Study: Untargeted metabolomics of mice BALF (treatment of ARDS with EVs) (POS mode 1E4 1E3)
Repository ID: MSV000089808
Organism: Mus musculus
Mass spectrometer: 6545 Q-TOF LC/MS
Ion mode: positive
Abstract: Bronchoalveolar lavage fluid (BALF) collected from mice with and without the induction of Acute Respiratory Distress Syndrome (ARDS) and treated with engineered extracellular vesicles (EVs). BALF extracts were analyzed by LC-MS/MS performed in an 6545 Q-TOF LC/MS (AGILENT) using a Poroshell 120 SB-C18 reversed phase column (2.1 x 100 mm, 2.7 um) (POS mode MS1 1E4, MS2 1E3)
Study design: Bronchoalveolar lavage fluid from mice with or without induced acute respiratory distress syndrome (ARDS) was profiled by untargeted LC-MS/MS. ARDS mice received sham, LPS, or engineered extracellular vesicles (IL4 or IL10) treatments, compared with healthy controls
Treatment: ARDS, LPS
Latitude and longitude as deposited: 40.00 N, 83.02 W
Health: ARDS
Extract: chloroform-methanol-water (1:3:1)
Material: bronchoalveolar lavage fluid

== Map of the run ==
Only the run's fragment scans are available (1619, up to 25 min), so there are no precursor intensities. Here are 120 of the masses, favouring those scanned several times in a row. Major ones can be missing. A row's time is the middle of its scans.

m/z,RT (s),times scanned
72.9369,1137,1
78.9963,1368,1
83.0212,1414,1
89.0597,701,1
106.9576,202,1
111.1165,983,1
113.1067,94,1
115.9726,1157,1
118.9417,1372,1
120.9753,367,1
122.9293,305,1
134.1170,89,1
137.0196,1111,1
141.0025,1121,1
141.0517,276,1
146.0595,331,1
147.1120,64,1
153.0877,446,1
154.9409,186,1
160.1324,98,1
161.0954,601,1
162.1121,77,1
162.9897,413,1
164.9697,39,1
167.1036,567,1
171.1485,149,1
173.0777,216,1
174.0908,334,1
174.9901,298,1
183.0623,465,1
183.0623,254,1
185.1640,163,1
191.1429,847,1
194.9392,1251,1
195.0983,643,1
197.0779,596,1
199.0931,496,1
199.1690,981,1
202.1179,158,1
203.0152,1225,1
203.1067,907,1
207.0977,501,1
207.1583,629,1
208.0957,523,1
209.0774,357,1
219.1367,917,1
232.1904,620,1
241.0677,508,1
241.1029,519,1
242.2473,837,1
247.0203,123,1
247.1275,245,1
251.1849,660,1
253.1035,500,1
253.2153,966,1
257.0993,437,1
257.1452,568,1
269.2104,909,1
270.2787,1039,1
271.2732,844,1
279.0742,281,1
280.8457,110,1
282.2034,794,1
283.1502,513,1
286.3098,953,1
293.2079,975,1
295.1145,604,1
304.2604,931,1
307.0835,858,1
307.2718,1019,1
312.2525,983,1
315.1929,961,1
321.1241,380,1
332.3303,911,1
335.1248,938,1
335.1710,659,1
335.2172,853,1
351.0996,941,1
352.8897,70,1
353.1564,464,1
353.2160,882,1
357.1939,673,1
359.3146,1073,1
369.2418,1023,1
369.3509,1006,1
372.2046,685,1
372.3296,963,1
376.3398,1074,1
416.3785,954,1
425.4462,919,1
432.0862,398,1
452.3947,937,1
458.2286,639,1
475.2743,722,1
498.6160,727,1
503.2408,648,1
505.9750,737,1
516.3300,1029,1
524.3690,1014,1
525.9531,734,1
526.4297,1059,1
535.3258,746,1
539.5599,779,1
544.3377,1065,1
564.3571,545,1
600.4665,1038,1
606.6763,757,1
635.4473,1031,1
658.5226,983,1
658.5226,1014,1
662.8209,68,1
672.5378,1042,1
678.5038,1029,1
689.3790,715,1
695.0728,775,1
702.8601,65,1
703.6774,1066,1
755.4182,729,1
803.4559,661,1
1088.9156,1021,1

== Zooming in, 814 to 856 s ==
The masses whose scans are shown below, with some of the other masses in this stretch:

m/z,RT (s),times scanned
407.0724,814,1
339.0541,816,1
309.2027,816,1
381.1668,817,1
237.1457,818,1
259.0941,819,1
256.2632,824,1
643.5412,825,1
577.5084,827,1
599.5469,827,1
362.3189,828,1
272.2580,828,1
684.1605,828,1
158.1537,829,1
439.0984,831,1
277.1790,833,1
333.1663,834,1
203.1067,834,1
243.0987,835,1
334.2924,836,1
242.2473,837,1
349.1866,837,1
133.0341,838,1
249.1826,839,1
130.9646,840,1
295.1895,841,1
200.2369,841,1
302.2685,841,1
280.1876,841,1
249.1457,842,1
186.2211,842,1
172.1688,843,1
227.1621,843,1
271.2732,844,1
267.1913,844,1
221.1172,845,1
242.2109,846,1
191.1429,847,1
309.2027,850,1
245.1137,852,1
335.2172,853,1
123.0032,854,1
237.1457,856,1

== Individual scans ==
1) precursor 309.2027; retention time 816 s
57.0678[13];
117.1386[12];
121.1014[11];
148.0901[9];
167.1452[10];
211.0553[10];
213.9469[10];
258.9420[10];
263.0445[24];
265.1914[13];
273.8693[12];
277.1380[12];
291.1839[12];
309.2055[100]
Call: Best ion formula, uncertain: C18H29O4+. This spectrum alone may not be enough to confirm it.

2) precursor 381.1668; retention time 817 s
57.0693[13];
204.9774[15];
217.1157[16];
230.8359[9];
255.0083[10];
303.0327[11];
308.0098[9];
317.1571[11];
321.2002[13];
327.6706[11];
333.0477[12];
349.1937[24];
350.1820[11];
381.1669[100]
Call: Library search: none. No confident formula.

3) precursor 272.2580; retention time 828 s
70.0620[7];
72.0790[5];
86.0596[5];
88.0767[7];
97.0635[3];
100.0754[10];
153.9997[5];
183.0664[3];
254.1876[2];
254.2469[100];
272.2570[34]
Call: Best ion formula, uncertain: C16H34NO2+. This scan alone may not settle the call.
Peak formulas, by exact mass: 272.2570 precursor; 254.2469 C16H32NO+; 100.0754 C5H10NO+; 86.0596 C4H8NO+

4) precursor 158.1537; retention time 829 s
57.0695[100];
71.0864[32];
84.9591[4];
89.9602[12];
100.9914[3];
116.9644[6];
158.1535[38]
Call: Ion formula C9H20NO+; adduct and structure open. This scan alone may not settle the call.
Peak formulas, by exact mass: 158.1535 precursor; 57.0695 C4H9+

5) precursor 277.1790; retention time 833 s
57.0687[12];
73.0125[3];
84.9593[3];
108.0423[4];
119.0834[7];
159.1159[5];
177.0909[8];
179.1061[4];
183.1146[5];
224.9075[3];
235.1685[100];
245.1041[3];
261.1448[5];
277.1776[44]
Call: Ion C17H25O3+, likely [M+H]+ of C17H24O3; structure open.
Peak formulas, by exact mass: 277.1776 precursor; 235.1685 C15H23O2+; 183.1146 C14H15+; 177.0909 C11H13O2+; 159.1159 C12H15+; 57.0687 C4H9+
Structure candidates for C17H24O3 [M+H]+, most likely first: (2,6-ditert-butyl-4-formylphenyl) acetate, CC(=O)Oc1c(C(C)(C)C)cc(C=O)cc1C(C)(C)C 0.08; (3,6-ditert-butyl-2-formylphenyl) acetate, CC(=O)Oc1c(C(C)(C)C)ccc(C(C)(C)C)c1C=O 0.04; C=C1C(C2C(CCC(C)=O)C2(C)C)=CCC1OC(C)=O 0.04; none of these 0.84

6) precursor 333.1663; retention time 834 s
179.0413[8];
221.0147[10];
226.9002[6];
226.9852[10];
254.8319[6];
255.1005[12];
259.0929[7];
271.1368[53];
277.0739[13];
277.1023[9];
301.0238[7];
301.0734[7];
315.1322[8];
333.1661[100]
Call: Best ion formula, uncertain: C17H26NaO5+. This scan alone may not settle the call.

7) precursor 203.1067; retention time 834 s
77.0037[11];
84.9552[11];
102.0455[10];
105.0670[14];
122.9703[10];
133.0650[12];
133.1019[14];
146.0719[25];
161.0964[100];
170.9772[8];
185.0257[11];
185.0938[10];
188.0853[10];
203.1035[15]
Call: Best ion formula, uncertain: C13H15O2+.
Peak formulas, by exact mass: 203.1035 precursor; 185.0938 C13H13O+; 161.0964 C11H13O+; 146.0719 C10H10O+•; 133.0650 C9H9O+; 102.0455 C8H6+•

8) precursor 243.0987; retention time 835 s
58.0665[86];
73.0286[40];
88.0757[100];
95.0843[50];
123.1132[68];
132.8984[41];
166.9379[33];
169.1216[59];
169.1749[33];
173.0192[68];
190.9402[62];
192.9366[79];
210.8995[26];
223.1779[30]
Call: Best ion formula, uncertain: C13H16NaO3+. Another ion of the same compound would help confirm this. Some main peaks are unassigned, so the spectrum may be mixed.

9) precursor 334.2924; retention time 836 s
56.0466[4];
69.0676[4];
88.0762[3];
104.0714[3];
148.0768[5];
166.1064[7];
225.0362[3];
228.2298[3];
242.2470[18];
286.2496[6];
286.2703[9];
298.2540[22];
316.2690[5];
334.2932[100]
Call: Best ion formula, uncertain: C18H40NO4+. This scan alone may not settle the call.

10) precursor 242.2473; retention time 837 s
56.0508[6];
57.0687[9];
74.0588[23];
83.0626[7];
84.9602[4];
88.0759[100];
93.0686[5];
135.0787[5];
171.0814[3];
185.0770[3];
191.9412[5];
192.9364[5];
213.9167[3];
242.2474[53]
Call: Best ion formula, uncertain: C15H32NO+. Another ion of the same compound would help confirm this.
Peak formulas, by exact mass: 242.2474 precursor; 93.0686 C7H9+; 88.0759 C4H10NO+; 74.0588 C3H8NO+; 57.0687 C4H9+

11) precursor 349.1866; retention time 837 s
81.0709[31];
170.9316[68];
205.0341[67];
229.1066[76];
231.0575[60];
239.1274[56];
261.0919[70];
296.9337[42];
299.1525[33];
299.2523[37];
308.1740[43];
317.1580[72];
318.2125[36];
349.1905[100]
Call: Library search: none. No confident formula.

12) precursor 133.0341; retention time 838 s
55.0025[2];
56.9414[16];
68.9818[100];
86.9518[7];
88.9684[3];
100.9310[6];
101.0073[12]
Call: Probably not a sample metabolite as such: magnesium adduct ion, MgC3H9O4+.

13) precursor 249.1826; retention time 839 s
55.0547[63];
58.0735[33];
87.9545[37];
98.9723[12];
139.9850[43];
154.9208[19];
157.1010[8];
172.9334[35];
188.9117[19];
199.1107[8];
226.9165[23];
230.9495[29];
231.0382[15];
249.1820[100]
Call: Best ion formula, uncertain: C14H26NaO2+. Another ion of the same compound would help confirm this. Some main peaks are unassigned, so the spectrum may be mixed.

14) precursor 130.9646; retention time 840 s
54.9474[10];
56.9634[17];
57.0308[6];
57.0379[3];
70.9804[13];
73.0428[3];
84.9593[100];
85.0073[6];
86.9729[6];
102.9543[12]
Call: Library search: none. No confident formula. Mass differences fit CH2O2 to 84.9593, C2H2O3 to 56.9634.

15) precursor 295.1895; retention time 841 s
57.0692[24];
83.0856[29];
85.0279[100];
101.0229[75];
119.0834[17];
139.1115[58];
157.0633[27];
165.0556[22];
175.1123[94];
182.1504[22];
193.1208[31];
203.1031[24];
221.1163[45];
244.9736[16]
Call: Ion C17H27O4+, likely [M+H]+ of C17H26O4; structure open.
Peak formulas, by exact mass: 221.1163 C13H17O3+; 193.1208 C12H17O2+; 157.0633 C11H9O+; 139.1115 C9H15O+; 101.0229 C4H5O3+; 85.0279 C4H5O2+; 83.0856 C6H11+; 57.0692 C4H9+

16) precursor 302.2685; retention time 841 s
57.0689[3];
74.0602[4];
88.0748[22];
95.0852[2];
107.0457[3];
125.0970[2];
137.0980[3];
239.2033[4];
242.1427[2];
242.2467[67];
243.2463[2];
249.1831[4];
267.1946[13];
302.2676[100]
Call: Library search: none. Tentative formulas, best first: C17H36NO3+ 0.51. Top candidate: [M+H]+ of C17H35NO3. Under C17H36NO3+: assigned product ions: 242.2467 C15H32NO+, 88.0748 C4H10NO+, 74.0602 C3H8NO+, 57.0689 C4H9+. Mass differences fit C2H4O2 to 242.2467.

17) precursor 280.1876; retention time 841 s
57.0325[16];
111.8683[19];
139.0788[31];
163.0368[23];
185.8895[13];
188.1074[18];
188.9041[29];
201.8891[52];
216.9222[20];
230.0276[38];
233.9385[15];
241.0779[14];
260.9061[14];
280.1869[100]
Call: Ion formula C14H27NNaO3+; adduct and structure open. Another ion of the same compound would help confirm this. Some main peaks are unassigned, so the spectrum may be mixed.

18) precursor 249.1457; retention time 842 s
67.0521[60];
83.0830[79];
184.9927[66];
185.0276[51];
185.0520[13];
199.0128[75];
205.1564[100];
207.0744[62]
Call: Ion formula C13H22NaO3+; adduct and structure open. Another ion of the same compound would help confirm this.

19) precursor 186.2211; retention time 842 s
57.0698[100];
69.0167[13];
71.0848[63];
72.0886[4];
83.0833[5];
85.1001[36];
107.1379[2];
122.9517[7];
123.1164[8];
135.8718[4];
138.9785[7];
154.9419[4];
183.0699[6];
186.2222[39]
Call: Best ion formula, uncertain: C12H28N+. This spectrum alone may not be enough to confirm it.
Peak formulas, by exact mass: 186.2222 precursor; 85.1001 C6H13+; 71.0848 C5H11+; 57.0698 C4H9+

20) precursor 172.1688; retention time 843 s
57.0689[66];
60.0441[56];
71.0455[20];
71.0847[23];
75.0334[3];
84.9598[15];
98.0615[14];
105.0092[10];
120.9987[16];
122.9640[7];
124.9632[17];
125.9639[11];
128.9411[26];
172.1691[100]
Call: Ion C10H22NO+, likely [M+H]+ of C10H21NO; structure open.
Peak formulas, by exact mass: 172.1691 precursor; 71.0847 C5H11+; 60.0441 C2H6NO+; 57.0689 C4H9+
Structure candidates for C10H21NO [M+H]+, most likely first: WS-23, CNC(=O)C(C)(C(C)C)C(C)C 0.32; N-octylacetamide, CCCCCCCCNC(C)=O 0.04; none of these 0.64

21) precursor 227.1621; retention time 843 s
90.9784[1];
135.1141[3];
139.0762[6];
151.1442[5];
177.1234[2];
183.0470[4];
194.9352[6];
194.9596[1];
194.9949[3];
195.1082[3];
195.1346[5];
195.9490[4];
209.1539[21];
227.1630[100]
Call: Ion formula C13H23O3+; adduct and structure open. This scan alone may not settle the call.

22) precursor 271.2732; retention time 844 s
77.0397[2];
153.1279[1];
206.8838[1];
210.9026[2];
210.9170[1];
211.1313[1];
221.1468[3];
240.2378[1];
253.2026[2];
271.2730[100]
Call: Ion formula C16H35N2O+; adduct and structure open. This scan alone may not settle the call.

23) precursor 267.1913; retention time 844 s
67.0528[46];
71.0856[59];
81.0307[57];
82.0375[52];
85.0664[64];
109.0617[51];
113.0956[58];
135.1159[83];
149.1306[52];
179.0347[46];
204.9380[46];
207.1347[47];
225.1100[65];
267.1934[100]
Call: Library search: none. No confident formula.

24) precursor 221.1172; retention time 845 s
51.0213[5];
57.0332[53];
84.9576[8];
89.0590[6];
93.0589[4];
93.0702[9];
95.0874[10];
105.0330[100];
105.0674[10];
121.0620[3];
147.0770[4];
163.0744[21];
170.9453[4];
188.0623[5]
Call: Ion C13H17O3+, likely [M+H]+ of C13H16O3; structure open. This scan alone may not settle the call.
Peak formulas, by exact mass: 163.0744 C10H11O2+; 105.0330 C7H5O+; 93.0702 C7H9+; 57.0332 C3H5O+

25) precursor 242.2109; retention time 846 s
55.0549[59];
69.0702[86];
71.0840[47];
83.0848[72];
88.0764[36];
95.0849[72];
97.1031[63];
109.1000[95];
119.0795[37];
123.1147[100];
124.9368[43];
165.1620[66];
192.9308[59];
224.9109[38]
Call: Ion formula C14H28NO2+; adduct and structure open. Some main peaks are unassigned, so the spectrum may be mixed.

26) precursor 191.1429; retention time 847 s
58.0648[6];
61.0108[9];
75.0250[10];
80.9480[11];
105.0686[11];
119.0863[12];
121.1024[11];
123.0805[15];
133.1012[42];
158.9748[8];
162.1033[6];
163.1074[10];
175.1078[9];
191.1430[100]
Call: Ion C13H19O+, likely [M+H]+ of C13H18O; structure open.

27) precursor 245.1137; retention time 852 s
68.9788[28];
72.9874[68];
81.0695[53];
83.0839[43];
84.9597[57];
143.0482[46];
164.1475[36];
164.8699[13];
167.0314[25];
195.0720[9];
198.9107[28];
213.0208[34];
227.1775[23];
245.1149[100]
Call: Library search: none. No confident formula.

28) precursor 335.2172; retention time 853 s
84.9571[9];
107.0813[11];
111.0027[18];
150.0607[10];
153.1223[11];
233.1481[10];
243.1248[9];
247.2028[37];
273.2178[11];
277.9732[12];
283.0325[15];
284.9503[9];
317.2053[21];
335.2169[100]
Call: Best ion formula, uncertain: C18H32NaO4+.

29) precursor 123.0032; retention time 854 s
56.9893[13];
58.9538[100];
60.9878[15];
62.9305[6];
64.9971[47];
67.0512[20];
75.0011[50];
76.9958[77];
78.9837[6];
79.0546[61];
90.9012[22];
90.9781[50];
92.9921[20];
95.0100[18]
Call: Likely inorganic or metal-containing ion. This scan alone may not settle the call.

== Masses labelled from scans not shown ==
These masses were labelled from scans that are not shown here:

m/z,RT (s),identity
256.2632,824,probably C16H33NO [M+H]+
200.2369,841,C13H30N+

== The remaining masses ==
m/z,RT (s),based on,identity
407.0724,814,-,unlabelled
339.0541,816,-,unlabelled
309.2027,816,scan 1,tentatively C18H29O4+
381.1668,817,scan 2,unlabelled
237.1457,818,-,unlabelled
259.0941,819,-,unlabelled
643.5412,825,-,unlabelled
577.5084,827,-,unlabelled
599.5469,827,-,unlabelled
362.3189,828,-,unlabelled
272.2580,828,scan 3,tentatively C16H34NO2+
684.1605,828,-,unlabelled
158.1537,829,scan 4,probably C9H20NO+
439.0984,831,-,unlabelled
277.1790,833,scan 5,probably C17H24O3 [M+H]+
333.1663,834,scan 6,tentatively C17H26NaO5+
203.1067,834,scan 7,tentatively C13H15O2+
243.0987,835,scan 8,tentatively C13H16NaO3+ (the spectrum may be mixed)
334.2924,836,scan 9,tentatively C18H40NO4+
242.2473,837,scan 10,tentatively C15H32NO+
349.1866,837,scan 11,unlabelled
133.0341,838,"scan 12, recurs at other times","probably a magnesium adduct ion (perhaps background, or a peak's tail)"
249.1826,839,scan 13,tentatively C14H26NaO2+ (the spectrum may be mixed)
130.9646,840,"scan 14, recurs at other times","unlabelled (perhaps background, or a peak's tail)"
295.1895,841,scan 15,probably C17H26O4 [M+H]+
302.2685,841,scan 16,unlabelled
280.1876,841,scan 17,probably C14H27NNaO3+ (the spectrum may be mixed)
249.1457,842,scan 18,probably C13H22NaO3+
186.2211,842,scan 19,tentatively C12H28N+
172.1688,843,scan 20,probably C10H21NO [M+H]+
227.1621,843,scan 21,probably C13H23O3+
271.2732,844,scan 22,probably C16H35N2O+
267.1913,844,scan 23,unlabelled
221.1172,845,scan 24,probably C13H16O3 [M+H]+
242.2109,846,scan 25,probably C14H28NO2+ (the spectrum may be mixed)
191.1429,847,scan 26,probably C13H18O [M+H]+
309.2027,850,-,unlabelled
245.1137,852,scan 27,unlabelled
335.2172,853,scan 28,tentatively C18H32NaO4+
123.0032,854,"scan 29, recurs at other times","probably an inorganic or metal-containing ion (perhaps background, or a peak's tail)"
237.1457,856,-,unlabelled